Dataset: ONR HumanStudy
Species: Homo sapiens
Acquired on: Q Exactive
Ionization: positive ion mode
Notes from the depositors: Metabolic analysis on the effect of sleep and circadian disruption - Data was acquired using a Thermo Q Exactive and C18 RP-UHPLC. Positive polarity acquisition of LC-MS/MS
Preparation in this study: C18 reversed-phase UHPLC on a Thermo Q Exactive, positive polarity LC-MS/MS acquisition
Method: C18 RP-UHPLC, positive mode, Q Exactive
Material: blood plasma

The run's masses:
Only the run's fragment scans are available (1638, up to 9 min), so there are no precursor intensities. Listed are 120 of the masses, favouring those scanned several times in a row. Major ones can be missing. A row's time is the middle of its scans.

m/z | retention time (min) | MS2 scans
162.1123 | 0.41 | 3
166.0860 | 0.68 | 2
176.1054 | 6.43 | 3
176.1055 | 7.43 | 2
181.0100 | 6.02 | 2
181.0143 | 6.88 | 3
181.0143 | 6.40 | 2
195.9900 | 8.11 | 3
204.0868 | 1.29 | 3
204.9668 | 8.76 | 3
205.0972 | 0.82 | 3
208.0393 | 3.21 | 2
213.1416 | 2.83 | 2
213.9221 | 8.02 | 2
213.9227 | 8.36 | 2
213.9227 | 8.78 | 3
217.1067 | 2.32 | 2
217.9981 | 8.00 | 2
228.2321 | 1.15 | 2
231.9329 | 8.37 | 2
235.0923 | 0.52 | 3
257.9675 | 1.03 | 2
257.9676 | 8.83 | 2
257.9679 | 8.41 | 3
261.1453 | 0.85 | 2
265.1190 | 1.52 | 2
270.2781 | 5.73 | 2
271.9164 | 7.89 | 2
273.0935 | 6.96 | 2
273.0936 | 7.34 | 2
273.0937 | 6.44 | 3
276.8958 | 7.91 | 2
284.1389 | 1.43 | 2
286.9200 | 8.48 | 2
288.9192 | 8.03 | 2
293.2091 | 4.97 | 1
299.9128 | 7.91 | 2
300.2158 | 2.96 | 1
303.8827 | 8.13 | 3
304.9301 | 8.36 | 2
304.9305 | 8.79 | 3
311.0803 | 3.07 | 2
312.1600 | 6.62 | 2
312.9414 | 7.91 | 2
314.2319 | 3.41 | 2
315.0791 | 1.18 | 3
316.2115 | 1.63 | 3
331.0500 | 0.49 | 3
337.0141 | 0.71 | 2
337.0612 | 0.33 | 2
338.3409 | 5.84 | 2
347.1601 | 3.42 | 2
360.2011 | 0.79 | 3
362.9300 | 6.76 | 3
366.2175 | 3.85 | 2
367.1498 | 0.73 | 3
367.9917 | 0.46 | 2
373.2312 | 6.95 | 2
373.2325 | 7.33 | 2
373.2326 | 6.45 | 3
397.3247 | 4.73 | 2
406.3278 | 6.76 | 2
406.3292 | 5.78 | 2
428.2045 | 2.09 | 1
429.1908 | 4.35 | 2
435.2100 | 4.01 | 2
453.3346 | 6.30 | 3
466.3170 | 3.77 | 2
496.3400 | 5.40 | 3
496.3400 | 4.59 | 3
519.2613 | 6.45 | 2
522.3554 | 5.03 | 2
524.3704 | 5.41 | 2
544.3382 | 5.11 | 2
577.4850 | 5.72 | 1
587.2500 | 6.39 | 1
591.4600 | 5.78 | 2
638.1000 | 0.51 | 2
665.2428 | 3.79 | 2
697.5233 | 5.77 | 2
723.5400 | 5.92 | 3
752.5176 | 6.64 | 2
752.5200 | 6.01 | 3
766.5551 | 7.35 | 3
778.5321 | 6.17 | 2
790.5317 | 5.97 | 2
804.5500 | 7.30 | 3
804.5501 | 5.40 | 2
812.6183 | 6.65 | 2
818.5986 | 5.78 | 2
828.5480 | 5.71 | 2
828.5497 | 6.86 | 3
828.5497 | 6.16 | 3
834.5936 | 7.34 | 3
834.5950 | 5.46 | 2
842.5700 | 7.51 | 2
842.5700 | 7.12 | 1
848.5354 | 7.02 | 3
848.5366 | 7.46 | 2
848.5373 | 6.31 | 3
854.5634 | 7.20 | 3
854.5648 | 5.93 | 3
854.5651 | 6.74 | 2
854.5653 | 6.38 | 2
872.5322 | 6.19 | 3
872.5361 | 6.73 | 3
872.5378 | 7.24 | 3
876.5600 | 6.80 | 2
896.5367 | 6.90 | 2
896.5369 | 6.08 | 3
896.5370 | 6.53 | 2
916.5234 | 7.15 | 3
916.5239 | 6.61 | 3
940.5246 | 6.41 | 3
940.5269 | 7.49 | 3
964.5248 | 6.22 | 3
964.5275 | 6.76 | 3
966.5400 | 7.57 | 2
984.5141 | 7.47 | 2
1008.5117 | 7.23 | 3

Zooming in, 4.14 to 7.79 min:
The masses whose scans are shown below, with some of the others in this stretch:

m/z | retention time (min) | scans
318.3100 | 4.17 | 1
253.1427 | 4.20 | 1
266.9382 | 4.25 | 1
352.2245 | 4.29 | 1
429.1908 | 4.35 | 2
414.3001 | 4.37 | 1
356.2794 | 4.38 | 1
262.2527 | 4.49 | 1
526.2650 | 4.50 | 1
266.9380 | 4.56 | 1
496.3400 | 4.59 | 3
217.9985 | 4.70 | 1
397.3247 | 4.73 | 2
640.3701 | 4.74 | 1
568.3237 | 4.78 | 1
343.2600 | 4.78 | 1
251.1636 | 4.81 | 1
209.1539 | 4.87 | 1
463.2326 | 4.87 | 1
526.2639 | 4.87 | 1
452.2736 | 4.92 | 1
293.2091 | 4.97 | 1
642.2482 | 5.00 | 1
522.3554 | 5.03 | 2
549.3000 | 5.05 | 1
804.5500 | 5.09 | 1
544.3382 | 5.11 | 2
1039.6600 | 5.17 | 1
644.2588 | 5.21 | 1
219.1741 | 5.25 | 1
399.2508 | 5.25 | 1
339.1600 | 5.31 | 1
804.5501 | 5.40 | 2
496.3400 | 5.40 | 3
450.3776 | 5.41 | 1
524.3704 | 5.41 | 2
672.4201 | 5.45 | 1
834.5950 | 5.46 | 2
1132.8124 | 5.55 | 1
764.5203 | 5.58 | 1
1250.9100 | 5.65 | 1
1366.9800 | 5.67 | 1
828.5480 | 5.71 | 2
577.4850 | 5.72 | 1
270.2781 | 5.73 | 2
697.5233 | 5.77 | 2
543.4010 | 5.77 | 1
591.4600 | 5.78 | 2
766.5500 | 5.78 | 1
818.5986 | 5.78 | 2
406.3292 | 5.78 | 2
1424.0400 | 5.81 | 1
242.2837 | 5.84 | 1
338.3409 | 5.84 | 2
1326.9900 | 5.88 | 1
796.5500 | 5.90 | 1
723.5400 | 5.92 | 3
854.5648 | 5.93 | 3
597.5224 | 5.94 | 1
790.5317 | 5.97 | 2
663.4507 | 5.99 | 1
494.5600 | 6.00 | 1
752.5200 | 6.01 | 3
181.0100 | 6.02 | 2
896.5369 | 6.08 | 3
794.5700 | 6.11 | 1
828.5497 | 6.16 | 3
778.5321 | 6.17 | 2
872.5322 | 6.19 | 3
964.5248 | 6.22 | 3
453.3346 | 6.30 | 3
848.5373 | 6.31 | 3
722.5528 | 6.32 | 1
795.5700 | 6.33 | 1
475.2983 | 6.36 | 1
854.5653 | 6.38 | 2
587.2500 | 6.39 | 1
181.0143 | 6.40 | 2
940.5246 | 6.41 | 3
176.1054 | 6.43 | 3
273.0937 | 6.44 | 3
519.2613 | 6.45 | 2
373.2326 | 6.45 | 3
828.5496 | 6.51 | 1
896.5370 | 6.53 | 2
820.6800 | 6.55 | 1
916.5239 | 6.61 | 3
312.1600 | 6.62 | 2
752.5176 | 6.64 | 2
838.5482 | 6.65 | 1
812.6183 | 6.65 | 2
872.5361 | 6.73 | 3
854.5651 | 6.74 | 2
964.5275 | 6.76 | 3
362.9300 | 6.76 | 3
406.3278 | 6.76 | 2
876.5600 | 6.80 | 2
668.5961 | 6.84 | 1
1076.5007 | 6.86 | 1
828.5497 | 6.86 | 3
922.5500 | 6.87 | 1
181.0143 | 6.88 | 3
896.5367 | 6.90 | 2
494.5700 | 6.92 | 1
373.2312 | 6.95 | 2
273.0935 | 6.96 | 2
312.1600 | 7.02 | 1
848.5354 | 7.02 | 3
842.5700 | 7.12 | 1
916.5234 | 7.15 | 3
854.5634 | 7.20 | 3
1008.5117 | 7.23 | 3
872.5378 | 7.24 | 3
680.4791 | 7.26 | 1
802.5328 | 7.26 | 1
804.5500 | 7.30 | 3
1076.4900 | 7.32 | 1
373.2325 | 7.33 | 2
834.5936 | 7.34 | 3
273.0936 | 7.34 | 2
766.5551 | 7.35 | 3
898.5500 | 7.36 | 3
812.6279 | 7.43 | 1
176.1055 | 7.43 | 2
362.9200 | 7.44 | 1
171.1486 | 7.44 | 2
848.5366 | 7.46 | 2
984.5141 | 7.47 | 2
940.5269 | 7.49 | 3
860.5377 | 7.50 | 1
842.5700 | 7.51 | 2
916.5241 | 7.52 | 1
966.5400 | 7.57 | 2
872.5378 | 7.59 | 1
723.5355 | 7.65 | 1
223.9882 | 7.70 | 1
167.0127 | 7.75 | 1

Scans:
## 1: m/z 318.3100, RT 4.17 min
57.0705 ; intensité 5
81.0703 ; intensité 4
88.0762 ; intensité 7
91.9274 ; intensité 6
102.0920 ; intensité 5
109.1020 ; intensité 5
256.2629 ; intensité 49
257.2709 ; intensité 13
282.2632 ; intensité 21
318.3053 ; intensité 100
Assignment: Small ions: 109.1020 C8H13+, 102.0920 C5H12NO+, 88.0762 C4H10NO+, 81.0703 C6H9+, 57.0705 C4H9+.

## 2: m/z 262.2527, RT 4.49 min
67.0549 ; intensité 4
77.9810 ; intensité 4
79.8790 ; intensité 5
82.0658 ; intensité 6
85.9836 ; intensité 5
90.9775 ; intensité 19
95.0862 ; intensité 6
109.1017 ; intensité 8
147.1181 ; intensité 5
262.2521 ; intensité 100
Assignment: Fragment formulas: 109.1017 C8H13+, 95.0862 C7H11+, 82.0658 C5H8N+, 67.0549 C5H7+. Likely formula C18H31N ([M+H]+, ion C18H32N+).

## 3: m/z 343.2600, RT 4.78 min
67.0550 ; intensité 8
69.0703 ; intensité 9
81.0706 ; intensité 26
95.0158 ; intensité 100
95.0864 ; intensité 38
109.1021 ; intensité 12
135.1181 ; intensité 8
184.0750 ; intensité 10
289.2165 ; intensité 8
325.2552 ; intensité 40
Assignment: Small ions: 109.1021 C8H13+, 95.0864 C7H11+, 81.0706 C6H9+, 69.0703 C5H9+, 67.0550 C5H7+.

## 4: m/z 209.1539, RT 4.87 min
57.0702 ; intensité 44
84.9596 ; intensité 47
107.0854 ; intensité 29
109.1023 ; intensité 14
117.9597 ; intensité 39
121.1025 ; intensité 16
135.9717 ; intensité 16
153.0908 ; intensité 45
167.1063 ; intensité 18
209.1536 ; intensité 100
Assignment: The ion is C13H21O2+. A better scan would help confirm this.

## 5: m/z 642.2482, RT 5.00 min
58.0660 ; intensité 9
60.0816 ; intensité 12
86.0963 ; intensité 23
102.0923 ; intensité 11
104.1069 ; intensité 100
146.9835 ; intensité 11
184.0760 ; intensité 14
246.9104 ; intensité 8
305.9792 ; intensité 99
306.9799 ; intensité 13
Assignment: Small ions: 104.1069 C5H14NO+, 102.0923 C5H12NO+, 86.0963 C5H12N+, 60.0816 C3H10N+, 58.0660 C3H8N+. Possible markers: 104.1069 (choline).

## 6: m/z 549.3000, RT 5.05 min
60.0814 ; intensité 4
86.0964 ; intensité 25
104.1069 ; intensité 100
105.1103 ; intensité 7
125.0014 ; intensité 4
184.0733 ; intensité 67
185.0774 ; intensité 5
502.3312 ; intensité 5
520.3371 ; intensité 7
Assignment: Small ions: 104.1069 C5H14NO+, 86.0964 C5H12N+. Possible markers: 104.1069 (choline).

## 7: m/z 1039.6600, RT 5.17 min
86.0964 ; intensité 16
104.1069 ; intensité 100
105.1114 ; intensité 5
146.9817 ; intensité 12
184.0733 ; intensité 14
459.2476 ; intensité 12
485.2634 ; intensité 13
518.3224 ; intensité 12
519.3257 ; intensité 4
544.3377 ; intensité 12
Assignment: Small ions: 104.1069 C5H14NO+, 86.0964 C5H12N+. Possible markers: 104.1069 (choline).

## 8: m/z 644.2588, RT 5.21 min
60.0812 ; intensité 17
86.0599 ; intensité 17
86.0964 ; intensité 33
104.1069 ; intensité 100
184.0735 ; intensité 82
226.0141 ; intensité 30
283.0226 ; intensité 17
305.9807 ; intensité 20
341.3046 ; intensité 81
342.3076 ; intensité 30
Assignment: Small ions: 104.1069 C5H14NO+, 86.0964 C5H12N+, 86.0599 C4H8NO+, 60.0812 C3H10N+. Possible markers: 104.1069 (choline).

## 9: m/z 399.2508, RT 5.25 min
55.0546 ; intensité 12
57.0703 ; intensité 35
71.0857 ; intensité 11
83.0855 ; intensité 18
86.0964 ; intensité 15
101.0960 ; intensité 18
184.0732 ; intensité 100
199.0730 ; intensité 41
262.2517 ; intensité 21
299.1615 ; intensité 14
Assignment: Small ions: 86.0964 C5H12N+, 83.0855 C6H11+, 71.0857 C5H11+, 57.0703 C4H9+, 55.0546 C4H7+.

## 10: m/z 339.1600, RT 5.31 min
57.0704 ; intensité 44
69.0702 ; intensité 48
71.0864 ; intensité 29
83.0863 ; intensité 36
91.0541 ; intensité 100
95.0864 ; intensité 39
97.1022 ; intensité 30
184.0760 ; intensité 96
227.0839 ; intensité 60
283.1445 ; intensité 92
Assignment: Small ions: 95.0864 C7H11+, 91.0541 C7H7+, 83.0863 C6H11+, 69.0702 C5H9+, 57.0704 C4H9+. Possible markers: 91.0541 (benzyl or tropylium).

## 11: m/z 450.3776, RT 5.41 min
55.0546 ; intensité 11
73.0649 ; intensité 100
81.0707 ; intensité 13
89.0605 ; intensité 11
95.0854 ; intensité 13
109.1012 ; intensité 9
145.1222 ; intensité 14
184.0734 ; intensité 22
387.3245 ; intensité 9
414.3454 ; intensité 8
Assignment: Candidate ion formulas, none certain: C24H52NO6+, score 0.87. Top candidate: [M+H]+ of C24H51NO6. If C24H52NO6+: assigned product ions: 145.1222 C8H17O2+, 95.0854 C7H11+, 81.0707 C6H9+, 73.0649 C4H9O+.

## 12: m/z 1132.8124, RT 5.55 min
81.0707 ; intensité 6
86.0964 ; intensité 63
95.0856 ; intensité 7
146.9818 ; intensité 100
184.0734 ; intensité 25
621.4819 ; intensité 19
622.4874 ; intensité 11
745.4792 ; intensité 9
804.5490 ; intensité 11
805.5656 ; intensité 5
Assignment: Small ions: 95.0856 C7H11+, 86.0964 C5H12N+, 81.0707 C6H9+.

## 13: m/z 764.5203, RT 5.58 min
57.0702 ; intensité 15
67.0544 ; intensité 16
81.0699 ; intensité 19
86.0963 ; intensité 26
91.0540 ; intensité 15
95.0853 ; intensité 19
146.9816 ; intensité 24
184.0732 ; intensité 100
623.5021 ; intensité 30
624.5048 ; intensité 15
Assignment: Fragments: 184.0732 C5H15NO4P+, 95.0853 C7H11+, 86.0963 C5H12N+, 81.0699 C6H9+. Tentative composition C43H75NO8P+. Class: Glycerophospholipids.

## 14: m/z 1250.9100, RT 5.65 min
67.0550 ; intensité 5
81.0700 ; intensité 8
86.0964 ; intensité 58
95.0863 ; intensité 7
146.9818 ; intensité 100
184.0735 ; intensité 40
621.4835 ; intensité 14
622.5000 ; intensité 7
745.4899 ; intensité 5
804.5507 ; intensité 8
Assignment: Small ions: 95.0863 C7H11+, 86.0964 C5H12N+, 81.0700 C6H9+.

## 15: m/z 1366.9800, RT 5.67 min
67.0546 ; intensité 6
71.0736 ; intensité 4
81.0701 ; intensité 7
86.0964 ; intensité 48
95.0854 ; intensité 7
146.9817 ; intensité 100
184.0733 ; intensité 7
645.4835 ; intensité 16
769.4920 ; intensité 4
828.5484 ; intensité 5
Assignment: Small ions: 95.0854 C7H11+, 86.0964 C5H12N+, 81.0701 C6H9+, 67.0546 C5H7+.

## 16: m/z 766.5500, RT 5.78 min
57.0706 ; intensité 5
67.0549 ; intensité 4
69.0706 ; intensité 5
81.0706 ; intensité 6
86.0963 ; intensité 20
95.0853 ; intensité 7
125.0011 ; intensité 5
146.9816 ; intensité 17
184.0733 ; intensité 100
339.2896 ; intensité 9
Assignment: Small ions: 95.0853 C7H11+, 86.0963 C5H12N+, 81.0706 C6H9+.

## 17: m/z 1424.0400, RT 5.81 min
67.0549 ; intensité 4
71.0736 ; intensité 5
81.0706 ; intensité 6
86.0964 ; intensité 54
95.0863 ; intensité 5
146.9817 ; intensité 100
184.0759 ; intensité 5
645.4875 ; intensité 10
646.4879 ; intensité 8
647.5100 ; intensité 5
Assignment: Small ions: 86.0964 C5H12N+, 81.0706 C6H9+.

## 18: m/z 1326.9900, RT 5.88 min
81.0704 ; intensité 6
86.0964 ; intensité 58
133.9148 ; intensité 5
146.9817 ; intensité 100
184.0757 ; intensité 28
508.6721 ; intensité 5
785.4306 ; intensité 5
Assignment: Small ions: 86.0964 C5H12N+, 81.0704 C6H9+.

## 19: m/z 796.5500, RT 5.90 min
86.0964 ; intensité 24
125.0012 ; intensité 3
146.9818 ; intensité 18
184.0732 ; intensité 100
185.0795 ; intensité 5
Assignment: Likely formula C44H78NO9P ([M+H]+, ion C44H79NO9P+). Class: Glycerophospholipids.

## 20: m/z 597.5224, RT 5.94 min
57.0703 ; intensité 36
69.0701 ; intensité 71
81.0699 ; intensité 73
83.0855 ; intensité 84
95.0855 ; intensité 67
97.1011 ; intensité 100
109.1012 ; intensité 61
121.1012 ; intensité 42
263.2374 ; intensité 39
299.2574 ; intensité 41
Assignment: Candidate ion formulas, none certain: C40H69O3+, score 0.58; C35H69N2O5+, score 0.19. Top candidate: [M+H]+ of C40H68O3. Small ions: 97.1011 C7H13+, 95.0855 C7H11+, 83.0855 C6H11+, 81.0699 C6H9+, 69.0701 C5H9+.

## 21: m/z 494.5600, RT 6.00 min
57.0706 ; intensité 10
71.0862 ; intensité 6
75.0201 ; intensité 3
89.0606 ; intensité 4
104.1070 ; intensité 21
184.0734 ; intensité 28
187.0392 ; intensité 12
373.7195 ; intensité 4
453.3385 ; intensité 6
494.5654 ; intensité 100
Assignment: Small ions: 104.1070 C5H14NO+, 89.0606 C4H9O2+, 71.0862 C5H11+, 57.0706 C4H9+. Possible markers: 104.1070 (choline), 89.0606 (polyethylene glycol unit).

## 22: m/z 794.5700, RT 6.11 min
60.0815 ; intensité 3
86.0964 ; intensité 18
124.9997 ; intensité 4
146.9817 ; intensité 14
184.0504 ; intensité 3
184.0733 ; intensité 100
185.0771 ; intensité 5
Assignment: Tentative composition C45H81NO8P+.

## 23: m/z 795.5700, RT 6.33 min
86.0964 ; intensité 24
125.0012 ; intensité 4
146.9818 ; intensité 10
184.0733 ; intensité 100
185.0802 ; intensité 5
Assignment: Tentative composition C45H81NO8P+.

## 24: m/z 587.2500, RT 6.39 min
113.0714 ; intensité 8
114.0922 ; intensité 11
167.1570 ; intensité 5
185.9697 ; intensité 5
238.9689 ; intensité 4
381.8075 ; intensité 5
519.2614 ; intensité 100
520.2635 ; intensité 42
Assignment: Small ions: 114.0922 C6H12NO+, 113.0714 C5H9N2O+.

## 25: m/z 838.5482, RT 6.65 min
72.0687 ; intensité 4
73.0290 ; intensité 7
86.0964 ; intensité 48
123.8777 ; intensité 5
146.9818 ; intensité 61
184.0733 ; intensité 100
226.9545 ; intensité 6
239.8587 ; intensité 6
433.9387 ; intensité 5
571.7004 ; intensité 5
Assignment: Small ions: 86.0964 C5H12N+, 73.0290 C3H5O2+.

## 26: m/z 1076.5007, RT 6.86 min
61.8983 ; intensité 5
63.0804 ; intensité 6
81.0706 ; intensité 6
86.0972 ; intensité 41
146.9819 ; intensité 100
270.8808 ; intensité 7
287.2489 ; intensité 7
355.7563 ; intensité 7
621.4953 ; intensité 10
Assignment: Small ions: 86.0972 C5H12N+, 81.0706 C6H9+. Possible markers: 86.0972 (leucine or isoleucine immonium).

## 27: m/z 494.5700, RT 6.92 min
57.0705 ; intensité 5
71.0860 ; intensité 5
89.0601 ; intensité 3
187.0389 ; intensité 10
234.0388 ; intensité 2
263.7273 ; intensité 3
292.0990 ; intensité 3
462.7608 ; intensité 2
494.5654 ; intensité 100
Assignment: Small ions: 89.0601 C4H9O2+, 71.0860 C5H11+, 57.0705 C4H9+. Possible markers: 89.0601 (polyethylene glycol unit).

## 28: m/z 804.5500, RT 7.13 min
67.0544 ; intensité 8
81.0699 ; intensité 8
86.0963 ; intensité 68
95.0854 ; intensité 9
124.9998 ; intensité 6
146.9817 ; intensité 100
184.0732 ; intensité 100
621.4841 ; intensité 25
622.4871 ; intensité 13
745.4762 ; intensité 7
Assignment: Fragments: 146.9817 C2H5NaO4P+, 95.0854 C7H11+, 86.0963 C5H12N+, 81.0699 C6H9+. Tentative composition C44H80NNaO8P+. Class: Glycerophospholipids.

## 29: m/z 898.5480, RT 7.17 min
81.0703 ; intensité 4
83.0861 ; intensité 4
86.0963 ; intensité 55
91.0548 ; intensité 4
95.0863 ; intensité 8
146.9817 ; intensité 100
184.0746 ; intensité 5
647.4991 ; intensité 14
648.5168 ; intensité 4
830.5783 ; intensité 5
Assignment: Small ions: 95.0863 C7H11+, 86.0963 C5H12N+.

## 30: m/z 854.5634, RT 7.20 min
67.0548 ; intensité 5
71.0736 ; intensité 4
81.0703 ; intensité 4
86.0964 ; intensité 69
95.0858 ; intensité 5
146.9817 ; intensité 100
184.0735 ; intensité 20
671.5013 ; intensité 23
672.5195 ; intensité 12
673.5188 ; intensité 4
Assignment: Assigned product ions: 146.9817 C2H5NaO4P+, 95.0858 C7H11+, 86.0964 C5H12N+, 81.0703 C6H9+, 67.0548 C5H7+. Likely formula C48H82NO8P ([M+Na]+, ion C48H82NNaO8P+). Class: Glycerophospholipids.

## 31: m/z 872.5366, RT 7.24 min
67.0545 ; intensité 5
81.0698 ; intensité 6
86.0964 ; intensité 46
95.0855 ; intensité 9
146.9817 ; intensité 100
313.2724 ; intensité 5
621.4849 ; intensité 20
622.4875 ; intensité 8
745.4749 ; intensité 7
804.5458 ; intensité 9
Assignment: Small ions: 95.0855 C7H11+, 86.0964 C5H12N+, 81.0698 C6H9+.

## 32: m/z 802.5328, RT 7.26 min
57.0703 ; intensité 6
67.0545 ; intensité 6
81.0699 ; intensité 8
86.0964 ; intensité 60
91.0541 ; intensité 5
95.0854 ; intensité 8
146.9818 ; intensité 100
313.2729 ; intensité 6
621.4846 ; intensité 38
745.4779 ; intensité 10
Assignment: Likely formula C44H78NO8P ([M+Na]+, ion C44H78NNaO8P+). Class: Glycerophospholipids. A better scan would help confirm this.

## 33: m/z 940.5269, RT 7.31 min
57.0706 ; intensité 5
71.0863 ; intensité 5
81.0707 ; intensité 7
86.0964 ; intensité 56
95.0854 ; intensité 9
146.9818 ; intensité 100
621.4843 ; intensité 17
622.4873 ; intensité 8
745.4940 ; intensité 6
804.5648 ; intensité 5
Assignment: Small ions: 95.0854 C7H11+, 86.0964 C5H12N+, 81.0707 C6H9+.

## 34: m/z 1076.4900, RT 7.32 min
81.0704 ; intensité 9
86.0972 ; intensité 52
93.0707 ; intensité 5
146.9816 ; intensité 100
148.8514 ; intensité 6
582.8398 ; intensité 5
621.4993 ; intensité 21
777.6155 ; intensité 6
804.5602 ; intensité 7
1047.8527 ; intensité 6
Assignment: Small ions: 93.0707 C7H9+, 86.0972 C5H12N+, 81.0704 C6H9+. Possible markers: 86.0972 (leucine or isoleucine immonium).

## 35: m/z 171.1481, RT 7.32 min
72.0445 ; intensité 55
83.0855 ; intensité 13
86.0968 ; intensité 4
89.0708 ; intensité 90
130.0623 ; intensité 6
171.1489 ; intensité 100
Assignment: Assigned ions: 89.0708 C3H9N2O+, 86.0968 C5H12N+, 83.0855 C6H11+, 72.0445 C3H6NO+. Likely formula C9H18N2O ([M+H]+, ion C9H19N2O+).
Chance of each structure for C9H18N2O [M+H]+:
  3-Cyclohexyl-1,1-dimethylurea, CN(C)C(=O)NC1CCCCC1 0.28
  something else 0.72

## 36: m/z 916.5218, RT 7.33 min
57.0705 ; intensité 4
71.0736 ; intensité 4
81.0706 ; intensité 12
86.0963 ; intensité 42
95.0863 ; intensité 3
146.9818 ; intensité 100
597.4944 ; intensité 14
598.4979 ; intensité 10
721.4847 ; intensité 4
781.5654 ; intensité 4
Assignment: Small ions: 86.0963 C5H12N+, 81.0706 C6H9+. Possible markers: 86.0963 (leucine or isoleucine immonium).

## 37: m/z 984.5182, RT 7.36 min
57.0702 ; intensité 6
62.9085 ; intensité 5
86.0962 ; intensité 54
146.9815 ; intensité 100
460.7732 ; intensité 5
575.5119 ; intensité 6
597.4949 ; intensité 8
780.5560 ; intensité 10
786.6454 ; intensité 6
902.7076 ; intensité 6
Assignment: Small ions: 86.0962 C5H12N+, 57.0702 C4H9+. Possible markers: 86.0962 (leucine or isoleucine immonium).

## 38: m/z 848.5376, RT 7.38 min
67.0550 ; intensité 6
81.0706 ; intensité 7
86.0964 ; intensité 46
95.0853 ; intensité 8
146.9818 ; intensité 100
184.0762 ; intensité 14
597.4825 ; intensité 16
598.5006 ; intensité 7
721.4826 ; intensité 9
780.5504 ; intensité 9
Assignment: Tentative composition C45H80NNaO10P+. Another ion of the same compound would help confirm this.

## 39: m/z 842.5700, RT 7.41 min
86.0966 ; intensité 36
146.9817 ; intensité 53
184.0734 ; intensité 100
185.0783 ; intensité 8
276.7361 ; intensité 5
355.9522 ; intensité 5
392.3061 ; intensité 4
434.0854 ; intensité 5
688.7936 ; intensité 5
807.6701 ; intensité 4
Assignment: Fragments: 146.9817 C2H5NaO4P+, 86.0966 C5H12N+. Tentative composition C47H82NNaO8P+. Class: Glycerophospholipids.

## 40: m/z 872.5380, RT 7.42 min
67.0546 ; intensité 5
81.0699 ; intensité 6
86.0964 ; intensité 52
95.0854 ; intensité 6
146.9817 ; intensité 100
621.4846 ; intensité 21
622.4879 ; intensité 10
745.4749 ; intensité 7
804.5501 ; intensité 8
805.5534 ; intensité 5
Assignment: Small ions: 95.0854 C7H11+, 86.0964 C5H12N+, 81.0699 C6H9+.

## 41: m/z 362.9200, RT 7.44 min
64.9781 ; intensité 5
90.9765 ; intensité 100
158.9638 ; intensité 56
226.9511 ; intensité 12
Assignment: Reads as inorganic or metal-containing ion.

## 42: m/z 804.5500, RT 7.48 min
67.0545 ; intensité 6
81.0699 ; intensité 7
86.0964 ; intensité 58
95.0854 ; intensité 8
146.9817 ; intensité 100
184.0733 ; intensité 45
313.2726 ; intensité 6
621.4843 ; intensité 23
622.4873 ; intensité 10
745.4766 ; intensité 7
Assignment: Assigned product ions: 146.9817 C2H5NaO4P+, 95.0854 C7H11+, 86.0964 C5H12N+, 81.0699 C6H9+. Likely formula C44H80NO8P ([M+Na]+, ion C44H80NNaO8P+). Class: Glycerophospholipids.

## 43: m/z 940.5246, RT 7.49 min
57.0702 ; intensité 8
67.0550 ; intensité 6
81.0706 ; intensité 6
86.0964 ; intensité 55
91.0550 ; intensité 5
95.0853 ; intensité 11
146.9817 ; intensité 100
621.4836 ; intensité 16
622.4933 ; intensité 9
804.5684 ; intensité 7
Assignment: Small ions: 95.0853 C7H11+, 86.0964 C5H12N+, 81.0706 C6H9+, 67.0550 C5H7+, 57.0702 C4H9+. Possible markers: 86.0964 (leucine or isoleucine immonium).

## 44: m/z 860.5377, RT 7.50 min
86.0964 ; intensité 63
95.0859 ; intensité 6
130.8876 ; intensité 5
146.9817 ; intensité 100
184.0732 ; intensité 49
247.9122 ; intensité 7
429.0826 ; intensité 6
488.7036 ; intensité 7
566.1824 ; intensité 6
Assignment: Small ions: 95.0859 C7H11+, 86.0964 C5H12N+.

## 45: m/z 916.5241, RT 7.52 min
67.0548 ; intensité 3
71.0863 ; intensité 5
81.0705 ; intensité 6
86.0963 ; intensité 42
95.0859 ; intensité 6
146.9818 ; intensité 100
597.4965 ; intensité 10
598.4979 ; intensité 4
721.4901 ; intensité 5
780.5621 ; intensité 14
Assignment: Small ions: 95.0859 C7H11+, 86.0963 C5H12N+, 81.0705 C6H9+. Possible markers: 86.0963 (leucine or isoleucine immonium).

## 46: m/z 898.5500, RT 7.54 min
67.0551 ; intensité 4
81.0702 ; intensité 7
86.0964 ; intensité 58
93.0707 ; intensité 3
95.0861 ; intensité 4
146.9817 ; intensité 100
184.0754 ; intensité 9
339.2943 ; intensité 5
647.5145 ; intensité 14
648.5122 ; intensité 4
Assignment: Small ions: 86.0964 C5H12N+, 81.0702 C6H9+.

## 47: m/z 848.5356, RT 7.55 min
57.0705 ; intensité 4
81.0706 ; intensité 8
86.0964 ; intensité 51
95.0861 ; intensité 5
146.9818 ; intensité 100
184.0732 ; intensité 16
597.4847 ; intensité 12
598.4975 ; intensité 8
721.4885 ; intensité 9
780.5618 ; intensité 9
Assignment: Small ions: 86.0964 C5H12N+, 81.0706 C6H9+.

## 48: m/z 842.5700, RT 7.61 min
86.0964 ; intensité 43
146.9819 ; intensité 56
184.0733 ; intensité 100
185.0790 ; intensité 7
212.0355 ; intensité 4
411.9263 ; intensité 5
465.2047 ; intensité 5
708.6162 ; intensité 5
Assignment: Assigned product ions: 465.2047 C24H34O7P+, 146.9819 C2H5NaO4P+, 86.0964 C5H12N+. Tentative composition C47H82NNaO8P+. Class: Glycerophospholipids.

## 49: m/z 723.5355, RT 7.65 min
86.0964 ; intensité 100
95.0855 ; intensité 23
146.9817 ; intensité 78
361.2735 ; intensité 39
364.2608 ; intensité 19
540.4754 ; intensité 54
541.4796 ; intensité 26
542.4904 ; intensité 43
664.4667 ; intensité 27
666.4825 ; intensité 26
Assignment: Likely the lipid SM 34:2;O2 (C39H77N2O6P, [M+Na]+).

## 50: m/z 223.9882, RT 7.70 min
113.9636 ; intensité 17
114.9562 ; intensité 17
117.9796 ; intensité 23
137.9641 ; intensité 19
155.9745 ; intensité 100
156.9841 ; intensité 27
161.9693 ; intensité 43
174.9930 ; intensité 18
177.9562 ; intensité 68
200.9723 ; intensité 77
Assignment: Reads as inorganic or metal-containing ion.

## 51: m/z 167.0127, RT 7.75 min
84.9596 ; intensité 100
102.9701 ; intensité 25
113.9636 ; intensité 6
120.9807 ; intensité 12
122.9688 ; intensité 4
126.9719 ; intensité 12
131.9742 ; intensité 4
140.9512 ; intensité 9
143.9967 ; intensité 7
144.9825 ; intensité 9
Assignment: Reads as inorganic or metal-containing ion.

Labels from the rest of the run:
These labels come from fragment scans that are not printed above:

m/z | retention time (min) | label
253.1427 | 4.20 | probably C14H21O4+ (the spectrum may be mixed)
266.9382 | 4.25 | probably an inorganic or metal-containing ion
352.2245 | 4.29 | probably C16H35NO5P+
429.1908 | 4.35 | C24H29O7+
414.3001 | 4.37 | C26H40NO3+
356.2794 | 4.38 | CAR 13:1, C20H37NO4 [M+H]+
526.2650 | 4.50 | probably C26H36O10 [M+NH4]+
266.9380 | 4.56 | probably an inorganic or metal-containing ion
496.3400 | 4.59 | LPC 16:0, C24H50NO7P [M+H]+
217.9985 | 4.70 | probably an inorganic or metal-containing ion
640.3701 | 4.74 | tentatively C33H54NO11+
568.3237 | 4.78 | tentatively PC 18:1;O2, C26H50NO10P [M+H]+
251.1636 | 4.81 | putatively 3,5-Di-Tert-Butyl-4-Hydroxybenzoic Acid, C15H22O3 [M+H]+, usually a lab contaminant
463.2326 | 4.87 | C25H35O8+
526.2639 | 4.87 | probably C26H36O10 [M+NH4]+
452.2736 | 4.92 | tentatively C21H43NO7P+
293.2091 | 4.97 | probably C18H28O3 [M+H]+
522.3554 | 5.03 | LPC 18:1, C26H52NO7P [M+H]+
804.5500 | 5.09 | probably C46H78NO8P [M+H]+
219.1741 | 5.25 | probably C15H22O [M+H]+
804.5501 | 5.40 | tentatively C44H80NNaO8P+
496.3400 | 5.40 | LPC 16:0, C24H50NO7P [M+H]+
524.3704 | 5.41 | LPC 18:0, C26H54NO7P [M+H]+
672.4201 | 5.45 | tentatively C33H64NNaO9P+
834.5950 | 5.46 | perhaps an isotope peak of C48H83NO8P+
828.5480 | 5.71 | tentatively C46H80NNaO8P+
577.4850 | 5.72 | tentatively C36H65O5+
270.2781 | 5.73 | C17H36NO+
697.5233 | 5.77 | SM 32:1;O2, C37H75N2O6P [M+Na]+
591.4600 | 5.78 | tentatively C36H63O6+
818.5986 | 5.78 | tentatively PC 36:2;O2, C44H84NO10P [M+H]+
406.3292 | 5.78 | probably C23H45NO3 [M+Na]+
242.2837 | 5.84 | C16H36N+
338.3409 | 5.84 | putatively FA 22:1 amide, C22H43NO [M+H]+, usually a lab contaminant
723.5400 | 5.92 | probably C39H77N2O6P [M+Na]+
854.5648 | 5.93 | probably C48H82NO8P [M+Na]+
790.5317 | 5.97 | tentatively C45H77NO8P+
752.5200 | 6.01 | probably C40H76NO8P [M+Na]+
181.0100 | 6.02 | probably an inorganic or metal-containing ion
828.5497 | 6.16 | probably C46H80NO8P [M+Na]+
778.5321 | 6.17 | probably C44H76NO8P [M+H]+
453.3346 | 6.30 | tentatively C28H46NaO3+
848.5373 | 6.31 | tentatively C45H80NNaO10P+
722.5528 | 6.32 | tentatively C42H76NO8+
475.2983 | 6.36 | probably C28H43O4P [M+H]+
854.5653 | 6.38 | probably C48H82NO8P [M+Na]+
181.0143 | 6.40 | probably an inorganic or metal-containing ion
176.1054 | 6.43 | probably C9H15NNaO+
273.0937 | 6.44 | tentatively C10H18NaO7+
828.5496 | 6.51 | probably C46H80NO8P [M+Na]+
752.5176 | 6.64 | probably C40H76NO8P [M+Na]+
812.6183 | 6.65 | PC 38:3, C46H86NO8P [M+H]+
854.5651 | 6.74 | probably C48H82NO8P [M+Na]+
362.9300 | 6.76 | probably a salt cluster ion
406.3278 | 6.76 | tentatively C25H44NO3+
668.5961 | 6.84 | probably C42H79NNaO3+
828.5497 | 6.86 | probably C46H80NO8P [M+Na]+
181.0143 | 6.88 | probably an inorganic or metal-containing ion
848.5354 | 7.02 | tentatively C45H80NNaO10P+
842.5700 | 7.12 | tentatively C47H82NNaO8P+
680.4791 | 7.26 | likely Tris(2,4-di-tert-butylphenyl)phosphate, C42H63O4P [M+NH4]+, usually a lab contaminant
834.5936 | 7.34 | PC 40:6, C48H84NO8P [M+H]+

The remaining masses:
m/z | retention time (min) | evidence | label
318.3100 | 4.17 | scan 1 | no label
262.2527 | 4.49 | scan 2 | probably C18H31N [M+H]+
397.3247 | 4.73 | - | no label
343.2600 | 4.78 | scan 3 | no label
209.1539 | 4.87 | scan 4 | probably C13H21O2+
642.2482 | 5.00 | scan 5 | no label
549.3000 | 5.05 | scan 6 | no label
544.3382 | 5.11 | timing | probably [M+Na]+ of the molecule that gives 522.3554 (LPC 18:1)
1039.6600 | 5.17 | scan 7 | no label
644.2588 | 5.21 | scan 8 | no label
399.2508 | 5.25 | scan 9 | no label
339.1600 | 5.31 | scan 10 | no label
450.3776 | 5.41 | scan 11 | no label
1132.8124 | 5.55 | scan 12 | no label
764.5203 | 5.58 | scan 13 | tentatively C43H75NO8P+
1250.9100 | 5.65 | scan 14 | no label
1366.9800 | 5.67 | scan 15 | no label
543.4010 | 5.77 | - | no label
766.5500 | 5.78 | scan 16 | no label
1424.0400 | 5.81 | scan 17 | no label
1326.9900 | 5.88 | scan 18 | no label
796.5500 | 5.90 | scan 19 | probably C44H78NO9P [M+H]+
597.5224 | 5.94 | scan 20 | no label
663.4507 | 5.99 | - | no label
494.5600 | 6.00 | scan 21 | no label
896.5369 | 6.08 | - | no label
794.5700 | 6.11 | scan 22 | tentatively C45H81NO8P+
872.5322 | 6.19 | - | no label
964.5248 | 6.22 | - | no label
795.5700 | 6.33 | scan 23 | perhaps an isotope peak of C45H81NO8P+
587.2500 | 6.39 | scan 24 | no label
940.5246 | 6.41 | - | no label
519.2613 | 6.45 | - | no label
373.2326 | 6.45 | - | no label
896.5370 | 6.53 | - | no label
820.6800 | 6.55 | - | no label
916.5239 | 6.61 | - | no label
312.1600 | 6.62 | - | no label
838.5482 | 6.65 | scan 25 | no label
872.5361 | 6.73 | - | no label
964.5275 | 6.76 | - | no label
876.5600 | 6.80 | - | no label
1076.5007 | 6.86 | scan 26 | no label
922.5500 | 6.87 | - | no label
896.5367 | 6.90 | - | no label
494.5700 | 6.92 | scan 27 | no label
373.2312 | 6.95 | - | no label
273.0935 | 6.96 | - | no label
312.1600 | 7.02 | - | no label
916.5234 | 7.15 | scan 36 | no label
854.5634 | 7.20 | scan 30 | probably C48H82NO8P [M+Na]+
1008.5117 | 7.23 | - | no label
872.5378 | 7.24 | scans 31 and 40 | no label
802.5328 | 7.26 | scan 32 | probably C44H78NO8P [M+Na]+
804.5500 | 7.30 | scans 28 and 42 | probably C44H80NO8P [M+Na]+
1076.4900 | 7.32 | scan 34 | no label
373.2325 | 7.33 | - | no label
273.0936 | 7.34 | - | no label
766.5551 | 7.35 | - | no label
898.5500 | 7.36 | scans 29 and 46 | no label
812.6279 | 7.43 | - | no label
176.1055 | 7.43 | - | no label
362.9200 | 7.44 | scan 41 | probably an inorganic or metal-containing ion
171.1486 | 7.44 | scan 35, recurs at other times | probably C9H18N2O [M+H]+ (perhaps background, or a peak's tail)
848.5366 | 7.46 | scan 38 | tentatively C45H80NNaO10P+
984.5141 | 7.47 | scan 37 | no label
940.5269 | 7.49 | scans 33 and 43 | no label
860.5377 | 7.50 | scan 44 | no label
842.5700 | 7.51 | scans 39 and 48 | tentatively C47H82NNaO8P+
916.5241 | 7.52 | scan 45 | no label
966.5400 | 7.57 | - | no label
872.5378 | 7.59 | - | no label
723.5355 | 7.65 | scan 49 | likely SM 34:2;O2, C39H77N2O6P [M+Na]+
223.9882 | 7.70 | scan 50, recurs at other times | probably an inorganic or metal-containing ion (perhaps background, or a peak's tail)
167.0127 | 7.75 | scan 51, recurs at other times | probably an inorganic or metal-containing ion (perhaps background, or a peak's tail)

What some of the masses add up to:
- At 5.03 min, 2 masses probably come from one molecule, LPC 18:1 (C26H52NO7P): 522.3554 [M+H]+ and 544.3382 [M+Na]+.